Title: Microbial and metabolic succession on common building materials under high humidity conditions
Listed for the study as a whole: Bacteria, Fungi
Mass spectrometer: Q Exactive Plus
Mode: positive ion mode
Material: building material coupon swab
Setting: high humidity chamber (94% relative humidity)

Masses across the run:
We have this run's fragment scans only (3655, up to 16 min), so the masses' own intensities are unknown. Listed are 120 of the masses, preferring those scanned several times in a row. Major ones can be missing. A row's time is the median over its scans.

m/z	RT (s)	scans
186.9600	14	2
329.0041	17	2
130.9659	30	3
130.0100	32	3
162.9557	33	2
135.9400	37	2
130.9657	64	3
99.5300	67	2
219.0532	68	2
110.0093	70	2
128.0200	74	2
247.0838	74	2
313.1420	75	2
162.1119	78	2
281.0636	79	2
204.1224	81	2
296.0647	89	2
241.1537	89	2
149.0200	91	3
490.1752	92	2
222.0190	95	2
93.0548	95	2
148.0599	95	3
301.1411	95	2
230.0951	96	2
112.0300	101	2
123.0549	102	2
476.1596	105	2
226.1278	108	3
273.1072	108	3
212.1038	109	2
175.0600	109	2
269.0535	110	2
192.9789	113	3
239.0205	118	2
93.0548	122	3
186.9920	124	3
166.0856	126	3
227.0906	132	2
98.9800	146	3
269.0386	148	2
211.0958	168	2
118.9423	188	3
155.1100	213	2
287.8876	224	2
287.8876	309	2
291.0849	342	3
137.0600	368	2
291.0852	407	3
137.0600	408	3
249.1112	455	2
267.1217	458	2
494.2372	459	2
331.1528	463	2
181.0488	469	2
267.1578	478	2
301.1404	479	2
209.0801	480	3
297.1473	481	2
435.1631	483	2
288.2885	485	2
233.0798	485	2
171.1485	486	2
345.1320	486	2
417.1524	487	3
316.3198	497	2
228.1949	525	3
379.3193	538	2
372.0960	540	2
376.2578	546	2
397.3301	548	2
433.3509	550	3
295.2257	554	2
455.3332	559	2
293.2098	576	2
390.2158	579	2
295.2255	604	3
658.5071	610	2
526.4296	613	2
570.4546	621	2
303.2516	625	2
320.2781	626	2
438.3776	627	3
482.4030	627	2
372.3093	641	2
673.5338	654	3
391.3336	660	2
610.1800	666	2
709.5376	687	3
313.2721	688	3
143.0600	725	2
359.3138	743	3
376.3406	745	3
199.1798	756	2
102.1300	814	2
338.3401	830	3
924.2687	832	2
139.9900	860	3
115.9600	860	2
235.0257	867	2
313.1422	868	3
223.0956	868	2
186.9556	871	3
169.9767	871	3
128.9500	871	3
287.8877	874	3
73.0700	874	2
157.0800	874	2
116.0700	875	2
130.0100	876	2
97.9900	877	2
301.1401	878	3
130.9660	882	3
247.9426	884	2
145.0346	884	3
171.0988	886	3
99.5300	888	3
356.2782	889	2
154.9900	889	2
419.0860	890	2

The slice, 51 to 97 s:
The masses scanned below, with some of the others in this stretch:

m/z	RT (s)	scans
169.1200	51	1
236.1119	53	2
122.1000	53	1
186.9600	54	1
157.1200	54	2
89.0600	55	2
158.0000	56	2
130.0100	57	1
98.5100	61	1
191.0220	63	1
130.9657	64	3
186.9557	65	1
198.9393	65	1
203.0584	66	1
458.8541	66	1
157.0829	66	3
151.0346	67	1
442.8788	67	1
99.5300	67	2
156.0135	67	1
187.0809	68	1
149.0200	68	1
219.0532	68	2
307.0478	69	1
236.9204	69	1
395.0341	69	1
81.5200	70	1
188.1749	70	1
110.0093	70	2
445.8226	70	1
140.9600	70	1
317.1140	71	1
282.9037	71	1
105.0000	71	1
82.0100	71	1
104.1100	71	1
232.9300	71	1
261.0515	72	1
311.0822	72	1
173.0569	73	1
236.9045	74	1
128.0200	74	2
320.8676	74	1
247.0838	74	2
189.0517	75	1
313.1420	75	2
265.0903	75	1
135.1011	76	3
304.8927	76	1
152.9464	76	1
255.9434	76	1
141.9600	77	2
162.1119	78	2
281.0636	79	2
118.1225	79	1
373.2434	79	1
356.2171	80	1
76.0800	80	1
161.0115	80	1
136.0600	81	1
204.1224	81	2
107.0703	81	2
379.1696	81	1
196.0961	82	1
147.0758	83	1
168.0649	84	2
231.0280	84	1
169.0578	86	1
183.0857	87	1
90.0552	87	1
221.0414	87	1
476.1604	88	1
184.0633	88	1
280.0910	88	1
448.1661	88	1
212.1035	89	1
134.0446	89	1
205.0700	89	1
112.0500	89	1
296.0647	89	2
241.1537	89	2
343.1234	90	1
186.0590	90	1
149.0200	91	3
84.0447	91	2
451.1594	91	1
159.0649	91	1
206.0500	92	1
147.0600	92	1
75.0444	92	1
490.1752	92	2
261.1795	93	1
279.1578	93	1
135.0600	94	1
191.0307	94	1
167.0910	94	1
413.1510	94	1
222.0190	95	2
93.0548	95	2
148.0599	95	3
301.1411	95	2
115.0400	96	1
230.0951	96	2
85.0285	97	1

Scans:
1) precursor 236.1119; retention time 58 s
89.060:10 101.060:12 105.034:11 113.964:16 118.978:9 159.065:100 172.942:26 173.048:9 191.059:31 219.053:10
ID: Likely triacetin, CC(=O)OCC(COC(C)=O)OC(C)=O or a close isomer (C9H14O6, [M+NH4]+). (p = 0.73).
Ranked candidates for C9H14O6 [M+NH4]+: triacetin, CC(=O)OCC(COC(C)=O)OC(C)=O, p=37% | 1,1-diacetyloxypropan-2-yl acetate, CC(=O)OC(C)C(OC(C)=O)OC(C)=O, p=7% | not listed, p=56%
Peak formulas, by exact mass: 159.065 C7H11O4+ loss of C2H7NO2 | 105.034 C7H5O+ | 101.060 C5H9O2+ loss of C4H9NO4 | 89.060 C4H9O2+ loss of C5H9NO4

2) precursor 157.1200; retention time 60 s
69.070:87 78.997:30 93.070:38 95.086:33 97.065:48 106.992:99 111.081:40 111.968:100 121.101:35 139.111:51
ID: The ion is C9H17O2+. (p = 0.92).
Peak formulas, by exact mass: 139.111 C9H15O+ loss of H2O | 121.101 C9H13+ loss of 2 H2O | 111.081 C7H11O+ loss of C2H6O | 97.065 C6H9O+ loss of C3H8O | 95.086 C7H11+ loss of C2H6O2 | 93.070 C7H9+ | 69.070 C5H9+ loss of C4H8O2

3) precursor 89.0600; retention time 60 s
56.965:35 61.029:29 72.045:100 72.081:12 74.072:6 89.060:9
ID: The ion is C4H9O2+. This scan alone may not settle the call. Some main peaks are unassigned, so the spectrum may be mixed.

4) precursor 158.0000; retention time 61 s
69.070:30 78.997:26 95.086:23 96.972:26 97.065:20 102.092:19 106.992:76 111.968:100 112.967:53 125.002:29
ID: Unknown.

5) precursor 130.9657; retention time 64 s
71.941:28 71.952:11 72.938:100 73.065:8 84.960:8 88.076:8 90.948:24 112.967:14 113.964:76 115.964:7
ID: Likely iron adduct ion: FeC2H5NO2+. This scan alone may not settle the call. (p = 0.95)

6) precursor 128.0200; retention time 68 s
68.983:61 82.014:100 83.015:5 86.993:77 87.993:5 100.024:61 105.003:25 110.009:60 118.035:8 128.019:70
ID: Likely magnesium adduct ion: MgC3H6NO3+. (p = 0.56)

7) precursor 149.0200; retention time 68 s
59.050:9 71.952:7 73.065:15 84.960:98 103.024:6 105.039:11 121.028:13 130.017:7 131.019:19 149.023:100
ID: Unassigned.

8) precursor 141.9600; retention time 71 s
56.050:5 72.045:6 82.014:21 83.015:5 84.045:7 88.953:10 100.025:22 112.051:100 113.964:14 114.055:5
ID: Unassigned.

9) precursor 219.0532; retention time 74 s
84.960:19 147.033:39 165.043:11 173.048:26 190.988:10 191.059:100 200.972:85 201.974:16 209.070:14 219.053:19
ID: Likely calcium adduct ion: CaC8H14NO2Na+. (p = 0.74)

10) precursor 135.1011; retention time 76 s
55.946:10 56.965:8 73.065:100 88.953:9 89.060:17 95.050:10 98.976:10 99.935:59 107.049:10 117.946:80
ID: Likely 2-(2-Ethoxyethoxy)ethanol, CCOCCOCCO (C6H14O3, [M+H]+). Some main peaks are unassigned, so the spectrum may be mixed.

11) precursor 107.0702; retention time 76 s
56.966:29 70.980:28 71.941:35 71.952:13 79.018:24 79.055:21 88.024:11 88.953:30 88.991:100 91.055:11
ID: Best ion formula, uncertain: C4H11O3+. This ion alone may not settle the call. Some main peaks are unassigned, so the spectrum may be mixed.

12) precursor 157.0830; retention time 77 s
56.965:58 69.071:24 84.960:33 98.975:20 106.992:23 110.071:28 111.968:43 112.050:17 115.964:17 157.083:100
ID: Best ion formula, uncertain: C6H14NaO3+. This scan alone may not settle the call. Some main peaks are unassigned, so the spectrum may be mixed.

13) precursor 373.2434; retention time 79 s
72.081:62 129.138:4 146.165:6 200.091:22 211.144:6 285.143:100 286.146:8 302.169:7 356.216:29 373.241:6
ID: C17H33N4O5+; most likely C17H32N4O5 as [M+H]+. No structure assigned. (p = 0.99).
Ranked candidates for C17H32N4O5 [M+H]+: Kojistatin A, CCC(C)C(NC(=O)C1OC1C(=O)O)C(=O)NCCCCNCCCN, p=19% | CC(C)CC(NC(=O)C1OC1C(=O)O)C(=O)N(CCCN)CCCCN, p=10% | CCC(C)C(NC(=O)C1OC1C(=O)O)C(=O)NCCCNCCCCN (in silico), p=6% | not listed, p=65%
Peak formulas, by exact mass: 373.241 C17H33N4O5+ (precursor) | 356.216 C17H30N3O5+ loss of NH3 | 302.169 C13H24N3O5+ loss of C4H9N | 285.143 C13H21N2O5+ loss of C4H12N2 | 211.144 C11H19N2O2+ loss of C6H14N2O3 | 200.091 C9H14NO4+ loss of C8H19N3O | 146.165 C7H20N3+ | 129.138 C7H17N2+ | 72.081 C4H10N+

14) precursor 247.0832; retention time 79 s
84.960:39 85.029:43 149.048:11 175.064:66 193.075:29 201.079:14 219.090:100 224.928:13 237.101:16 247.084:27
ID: Likely calcium adduct ion: CaC9H19O5+. (p = 0.56)

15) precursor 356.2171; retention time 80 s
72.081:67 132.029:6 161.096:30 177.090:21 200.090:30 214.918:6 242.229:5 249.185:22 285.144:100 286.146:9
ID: Appears at about the same time as scan 13, and together they fit one molecule, C17H32N4O5, as [M+H]+ there and [M+H-NH3]+ here. The ion is then C17H30N3O5+.
Peak formulas, by exact mass: 285.144 C13H21N2O5+ loss of C4H9N | 249.185 C16H25O2+ loss of CH5N3O3 | 200.090 C9H14NO4+ loss of C8H16N2O | 177.090 C11H13O2+ loss of C6H17N3O3 | 161.096 C11H13O+ loss of C6H17N3O4 | 132.029 C4H6NO4+ | 72.081 C4H10N+

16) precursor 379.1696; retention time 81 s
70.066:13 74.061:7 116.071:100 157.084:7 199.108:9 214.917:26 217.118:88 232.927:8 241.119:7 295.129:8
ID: The ion is C15H27N2O9+. (p = 0.95).
Peak formulas, by exact mass: 295.129 C14H19N2O5+ | 241.119 C11H17N2O4+ loss of C4H10O5 | 217.118 C9H17N2O4+ loss of C6H10O5 | 199.108 C9H15N2O3+ loss of C6H12O6 | 116.071 C5H10NO2+ | 74.061 C3H8NO+ | 70.066 C4H8N+

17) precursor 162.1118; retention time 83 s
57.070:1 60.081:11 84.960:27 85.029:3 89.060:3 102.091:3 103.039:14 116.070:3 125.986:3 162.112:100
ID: The ion is C7H16NO3+. (p = 0.97).
Peak formulas, by exact mass: 162.112 C7H16NO3+ (precursor) | 116.070 C5H10NO2+ loss of C2H6O | 103.039 C4H7O3+ loss of C3H9N | 102.091 C5H12NO+ loss of C2H4O2 | 89.060 C4H9O2+ loss of C3H7NO | 85.029 C4H5O2+ | 60.081 C3H10N+ loss of C4H6O3 | 57.070 C4H9+ loss of C3H7NO3

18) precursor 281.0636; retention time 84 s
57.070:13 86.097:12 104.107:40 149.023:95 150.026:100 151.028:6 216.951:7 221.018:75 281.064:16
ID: Neutral losses: C5H8O4 to 149.023. By mass alone: 104.107 C5H14NO+, 57.070 C4H9+. Often a marker: 104.107 (choline); isomers are possible.

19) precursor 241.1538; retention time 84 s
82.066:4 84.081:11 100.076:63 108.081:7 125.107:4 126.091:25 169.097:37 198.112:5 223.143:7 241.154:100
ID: The ion is C12H21N2O3+. (p = 0.99).
Peak formulas, by exact mass: 241.154 C12H21N2O3+ (precursor) | 223.143 C12H19N2O2+ loss of H2O | 198.112 C10H16NO3+ loss of C2H5N | 169.097 C8H13N2O2+ loss of C4H8O | 126.091 C7H12NO+ loss of C5H9NO2 | 125.107 C7H13N2+ loss of C5H8O3 | 108.081 C7H10N+ loss of C5H11NO3 | 100.076 C5H10NO+ loss of C7H11NO2 | 84.081 C5H10N+ loss of C7H11NO3 | 82.066 C5H8N+ loss of C7H13NO3

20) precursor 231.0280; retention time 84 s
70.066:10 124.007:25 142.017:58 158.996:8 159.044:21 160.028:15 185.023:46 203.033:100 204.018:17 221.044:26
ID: Likely calcium adduct ion: CaC6H11N2O5+. (p = 0.80)

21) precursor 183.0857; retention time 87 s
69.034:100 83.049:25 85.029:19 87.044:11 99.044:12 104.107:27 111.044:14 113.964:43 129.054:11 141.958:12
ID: Tentatively Mannitol, OCC(O)C(O)C(O)C(O)CO or a related isomer (C6H14O6, [M+H]+). (p = 0.67).
Peak formulas, by exact mass: 129.054 C6H9O3+ loss of 3 H2O | 111.044 C6H7O2+ | 99.044 C5H7O2+ | 87.044 C4H7O2+ | 85.029 C4H5O2+ | 83.049 C5H7O+ | 69.034 C4H5O+

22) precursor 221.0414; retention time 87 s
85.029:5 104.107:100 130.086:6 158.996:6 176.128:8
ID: Elutes with scan 21, and together they fit one molecule, C6H14O6, as [M+H]+ there and [M+K]+ here. So this ion is probably C6H14KO6+.

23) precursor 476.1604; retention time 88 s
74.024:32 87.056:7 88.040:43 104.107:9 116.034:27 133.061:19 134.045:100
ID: By mass alone: 116.034 C4H6NO3+, 104.107 C5H14NO+, 88.040 C3H6NO2+, 87.056 C3H7N2O+, 74.024 C2H4NO2+.

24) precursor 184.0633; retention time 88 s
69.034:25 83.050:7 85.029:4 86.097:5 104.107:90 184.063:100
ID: Best ion formula, uncertain: C5H14NO4S+. (p = 0.83).
Peak formulas, by exact mass: 184.063 C5H14NO4S+ (precursor) | 104.107 C5H14NO+ loss of SO3 | 86.097 C5H12N+ loss of H2O4S | 85.029 C4H5O2+ | 83.050 C5H7O+ | 69.034 C4H5O+

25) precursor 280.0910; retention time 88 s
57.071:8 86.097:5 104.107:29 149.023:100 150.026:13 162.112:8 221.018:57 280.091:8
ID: Best structure, with high confidence: Glycero-3-phosphocholine, C[N+](C)(C)CCOP(=O)([O-])OCC(O)CO (C8H20NO6P, [M+Na]+).

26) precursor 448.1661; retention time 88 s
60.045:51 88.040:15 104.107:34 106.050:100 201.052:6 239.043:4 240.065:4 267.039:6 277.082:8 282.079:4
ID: By mass alone: 106.050 C3H8NO3+, 104.107 C5H14NO+, 88.040 C3H6NO2+, 60.045 C2H6NO+. Often a marker: 104.107 (choline); isomers are possible.

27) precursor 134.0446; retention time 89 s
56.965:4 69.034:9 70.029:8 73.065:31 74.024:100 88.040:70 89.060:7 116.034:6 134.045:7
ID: Likely Aspartic acid, NC(CC(=O)O)C(=O)O (C4H7NO4, [M+H]+). (p = 0.81).
Ranked candidates for C4H7NO4 [M+H]+: Aspartic acid, NC(CC(=O)O)C(=O)O, p=81% | not listed, p=19%
Peak formulas, by exact mass: 134.045 C4H8NO4+ (precursor) | 116.034 C4H6NO3+ loss of H2O | 88.040 C3H6NO2+ loss of CH2O2 | 74.024 C2H4NO2+ loss of C2H4O2 | 70.029 C3H4NO+ loss of CH2O2 + H2O

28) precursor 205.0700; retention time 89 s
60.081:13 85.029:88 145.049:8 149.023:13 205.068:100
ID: By mass alone: 85.029 C4H5O2+. Often a marker: 85.029 (the acylcarnitine marker); isomers are possible.

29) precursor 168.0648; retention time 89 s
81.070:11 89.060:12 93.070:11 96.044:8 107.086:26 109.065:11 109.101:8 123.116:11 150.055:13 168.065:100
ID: Best ion formula, uncertain: C8H10NO3+.

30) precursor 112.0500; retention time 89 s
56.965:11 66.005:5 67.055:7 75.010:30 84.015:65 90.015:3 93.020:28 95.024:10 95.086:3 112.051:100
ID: C4H6N3O+; most likely C4H5N3O as [M+H]+. No structure assigned. Some main peaks are unassigned, so the spectrum may be mixed.

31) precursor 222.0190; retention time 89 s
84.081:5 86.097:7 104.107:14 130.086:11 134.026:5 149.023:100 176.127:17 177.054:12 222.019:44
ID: The ion is C5H13KNO4S+. This ion alone may not settle the call. Some main peaks are unassigned, so the spectrum may be mixed.

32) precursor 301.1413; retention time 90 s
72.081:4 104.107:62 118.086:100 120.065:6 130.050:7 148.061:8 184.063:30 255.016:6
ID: Best ion formula, uncertain: C16H22NaO4+. This scan alone may not settle the call. Some main peaks are unassigned, so the spectrum may be mixed.

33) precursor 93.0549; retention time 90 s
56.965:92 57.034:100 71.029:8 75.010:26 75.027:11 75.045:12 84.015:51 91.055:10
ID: Best ion formula, uncertain: C3H9O3+. This ion alone may not settle the call. Some main peaks are unassigned, so the spectrum may be mixed.

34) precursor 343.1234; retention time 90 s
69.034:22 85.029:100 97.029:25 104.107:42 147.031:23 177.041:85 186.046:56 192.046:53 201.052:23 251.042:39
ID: C12H23O11+; most likely C12H22O11 as [M+H]+. No structure assigned. Some main peaks are unassigned, so the spectrum may be mixed.

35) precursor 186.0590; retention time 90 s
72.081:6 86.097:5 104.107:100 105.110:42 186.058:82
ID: By mass alone: 72.081 C4H10N+.

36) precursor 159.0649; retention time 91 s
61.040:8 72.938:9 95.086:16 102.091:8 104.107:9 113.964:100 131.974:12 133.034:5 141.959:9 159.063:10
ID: Reads as inorganic or metal-containing ion. (p = 0.80)

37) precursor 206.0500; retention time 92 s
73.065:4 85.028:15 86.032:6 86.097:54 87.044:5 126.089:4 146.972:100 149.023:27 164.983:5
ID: By mass alone: 86.097 C5H12N+, 85.028 C4H5O2+. Often a marker: 86.097 (leucine or isoleucine immonium); isomers are possible.

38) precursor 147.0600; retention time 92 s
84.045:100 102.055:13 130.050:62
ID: By mass alone: 84.045 C4H6NO+. Often a marker: 84.045 (glutamate or glutamine fragment); isomers are possible.

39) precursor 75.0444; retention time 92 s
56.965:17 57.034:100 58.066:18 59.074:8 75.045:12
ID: C3H7O2+; most likely C3H6O2 as [M+H]+. No structure assigned. (p = 0.96).
Ranked candidates: propionate, CCC(=O)O as [M+H]+, p=30% | Reuterin, O=CCCO as [M+H]+, p=13% | Hydroxyacetone, CC(=O)CO as [M+H]+, p=11% | Glycerol, OCC(O)CO as [M+H-H2O]+, p=5% | not listed, p=41%
Peak formulas, by exact mass: 75.045 C3H7O2+ (precursor) | 57.034 C3H5O+ loss of H2O

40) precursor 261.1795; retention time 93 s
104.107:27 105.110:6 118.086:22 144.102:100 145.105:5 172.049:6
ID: Best ion formula, uncertain: C12H25N2O4+. (p = 0.51).
Peak formulas, by exact mass: 144.102 C7H14NO2+ loss of C5H11NO2 | 118.086 C5H12NO2+ loss of C7H13NO2 | 104.107 C5H14NO+ loss of C7H11NO3

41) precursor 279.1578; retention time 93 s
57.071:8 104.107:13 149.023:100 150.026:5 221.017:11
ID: C16H23O4+; most likely C16H22O4 as [M+H]+. No structure assigned. This scan alone may not settle the call. (p = 0.83).
Ranked candidates for C16H22O4 [M+H]+: Dibutyl phthalate, CCCCOC(=O)c1ccccc1C(=O)OCCCC, p=35% | Diisobutyl phthalate, CC(C)COC(=O)c1ccccc1C(=O)OCC(C)C, p=10% | MEHP, CCCCC(CC)COC(=O)c1ccccc1C(=O)O, p=5% | Octyl hydrogen phthalate, CCCCCCCCOC(=O)c1ccccc1C(=O)O, p=4% | not listed, p=46%
Peak formulas, by exact mass: 149.023 C8H5O3+ loss of C8H18O | 57.071 C4H9+

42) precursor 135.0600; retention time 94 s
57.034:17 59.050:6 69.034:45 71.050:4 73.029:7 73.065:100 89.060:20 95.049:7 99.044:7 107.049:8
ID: By mass alone: 73.065 C4H9O+, 59.050 C3H7O+, 57.034 C3H5O+.

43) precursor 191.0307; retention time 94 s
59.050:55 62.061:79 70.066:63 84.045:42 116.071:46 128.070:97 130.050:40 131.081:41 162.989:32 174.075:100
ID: Unknown.

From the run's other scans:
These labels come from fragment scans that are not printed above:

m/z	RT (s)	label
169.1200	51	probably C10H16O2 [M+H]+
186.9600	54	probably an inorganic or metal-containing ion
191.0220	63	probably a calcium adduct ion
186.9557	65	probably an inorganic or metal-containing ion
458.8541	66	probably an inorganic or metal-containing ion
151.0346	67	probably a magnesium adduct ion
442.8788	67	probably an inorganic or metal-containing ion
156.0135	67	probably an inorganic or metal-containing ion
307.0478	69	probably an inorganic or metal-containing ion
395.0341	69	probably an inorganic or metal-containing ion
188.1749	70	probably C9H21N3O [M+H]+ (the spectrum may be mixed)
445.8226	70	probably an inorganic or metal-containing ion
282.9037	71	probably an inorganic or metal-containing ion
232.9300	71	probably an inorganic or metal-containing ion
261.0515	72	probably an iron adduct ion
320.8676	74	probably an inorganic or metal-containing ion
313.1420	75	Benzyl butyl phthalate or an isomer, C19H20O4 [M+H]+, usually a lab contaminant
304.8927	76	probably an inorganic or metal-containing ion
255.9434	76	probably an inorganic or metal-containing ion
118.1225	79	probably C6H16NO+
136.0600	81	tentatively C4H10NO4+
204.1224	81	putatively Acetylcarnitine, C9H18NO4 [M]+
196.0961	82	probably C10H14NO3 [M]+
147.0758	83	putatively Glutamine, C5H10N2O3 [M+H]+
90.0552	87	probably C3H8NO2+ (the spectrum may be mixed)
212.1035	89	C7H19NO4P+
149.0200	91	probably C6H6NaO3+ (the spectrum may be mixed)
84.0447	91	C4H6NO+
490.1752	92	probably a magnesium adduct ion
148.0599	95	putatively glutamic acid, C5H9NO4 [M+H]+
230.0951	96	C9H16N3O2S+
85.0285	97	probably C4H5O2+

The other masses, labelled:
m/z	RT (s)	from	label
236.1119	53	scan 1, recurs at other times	likely triacetin or an isomer, C9H14O6 [M+NH4]+ (perhaps background, or a peak's tail)
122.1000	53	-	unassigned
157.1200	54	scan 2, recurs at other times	C9H17O2+ (perhaps background, or a peak's tail)
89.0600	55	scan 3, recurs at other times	probably C4H9O2+ (the spectrum may be mixed) (perhaps background, or a peak's tail)
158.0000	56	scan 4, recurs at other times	unassigned (perhaps background, or a peak's tail)
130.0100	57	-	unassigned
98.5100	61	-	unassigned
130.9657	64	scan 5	probably an iron adduct ion
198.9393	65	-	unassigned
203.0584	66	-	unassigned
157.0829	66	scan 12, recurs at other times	tentatively C6H14NaO3+ (the spectrum may be mixed) (perhaps background, or a peak's tail)
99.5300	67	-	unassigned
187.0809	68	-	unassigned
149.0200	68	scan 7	unassigned
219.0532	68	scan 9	probably a calcium adduct ion
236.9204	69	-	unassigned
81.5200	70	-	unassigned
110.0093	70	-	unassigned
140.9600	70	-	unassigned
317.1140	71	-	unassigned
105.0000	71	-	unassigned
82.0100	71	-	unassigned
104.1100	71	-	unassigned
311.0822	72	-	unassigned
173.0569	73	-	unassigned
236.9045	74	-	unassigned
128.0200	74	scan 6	probably a magnesium adduct ion
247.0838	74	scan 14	probably a calcium adduct ion
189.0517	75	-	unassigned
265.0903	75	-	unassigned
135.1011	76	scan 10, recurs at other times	likely 2-(2-Ethoxyethoxy)ethanol, C6H14O3 [M+H]+ (the spectrum may be mixed), usually a lab contaminant (perhaps background, or a peak's tail)
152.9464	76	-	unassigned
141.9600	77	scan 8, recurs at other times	unassigned (perhaps background, or a peak's tail)
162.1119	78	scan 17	C7H16NO3+
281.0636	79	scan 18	unassigned
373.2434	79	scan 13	probably C17H32N4O5 [M+H]+
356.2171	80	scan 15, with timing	probably [M+H-NH3]+ of the molecule that gives 373.2434 (C17H32N4O5)
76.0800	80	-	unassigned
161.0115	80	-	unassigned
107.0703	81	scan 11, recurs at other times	tentatively C4H11O3+ (the spectrum may be mixed) (perhaps background, or a peak's tail)
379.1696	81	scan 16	C15H27N2O9+
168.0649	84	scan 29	tentatively C8H10NO3+
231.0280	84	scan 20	probably a calcium adduct ion
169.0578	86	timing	probably [M+Na]+ of the molecule that gives 147.0758 (putatively Glutamine)
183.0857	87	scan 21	tentatively Mannitol or an isomer, C6H14O6 [M+H]+
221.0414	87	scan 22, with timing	probably [M+K]+ of the molecule that gives 183.0857 (tentatively Mannitol or an isomer)
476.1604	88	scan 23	unassigned
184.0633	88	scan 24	tentatively C5H14NO4S+
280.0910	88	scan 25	likely Glycero-3-phosphocholine, C8H20NO6P [M+Na]+
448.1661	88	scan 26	unassigned
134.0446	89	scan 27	likely Aspartic acid, C4H7NO4 [M+H]+
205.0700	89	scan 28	unassigned
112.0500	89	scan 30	probably C4H5N3O [M+H]+ (the spectrum may be mixed)
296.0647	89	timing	probably [M+K]+ of the molecule that gives 280.0910 (likely Glycero-3-phosphocholine)
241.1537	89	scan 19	C12H21N2O3+
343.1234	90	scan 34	probably C12H22O11 [M+H]+ (the spectrum may be mixed)
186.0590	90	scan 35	unassigned
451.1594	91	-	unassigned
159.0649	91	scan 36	probably an inorganic or metal-containing ion
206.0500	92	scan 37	unassigned
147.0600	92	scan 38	unassigned
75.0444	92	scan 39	probably C3H6O2 [M+H]+
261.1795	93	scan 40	tentatively C12H25N2O4+
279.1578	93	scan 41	probably C16H22O4 [M+H]+
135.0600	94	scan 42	unassigned
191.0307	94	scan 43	unassigned
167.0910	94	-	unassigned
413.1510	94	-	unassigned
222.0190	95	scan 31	probably C5H13KNO4S+ (the spectrum may be mixed)
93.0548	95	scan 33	tentatively C3H9O3+ (the spectrum may be mixed)
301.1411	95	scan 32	tentatively C16H22NaO4+ (the spectrum may be mixed)
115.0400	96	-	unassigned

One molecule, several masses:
- At 79 s, 2 masses probably come from one molecule, C17H32N4O5: 373.2434 [M+H]+ and 356.2171 [M+H-NH3]+.
- At 83 s, 2 masses probably come from one molecule, putatively Glutamine (C5H10N2O3): 147.0758 [M+H]+ and 169.0578 [M+Na]+.
- At 87 s, 2 masses probably come from one molecule, tentatively Mannitol or an isomer (C6H14O6): 183.0857 [M+H]+ and 221.0414 [M+K]+.
- At 88 s, 2 masses probably come from one molecule, likely Glycero-3-phosphocholine (C8H20NO6P): 280.0910 [M+Na]+ and 296.0647 [M+K]+.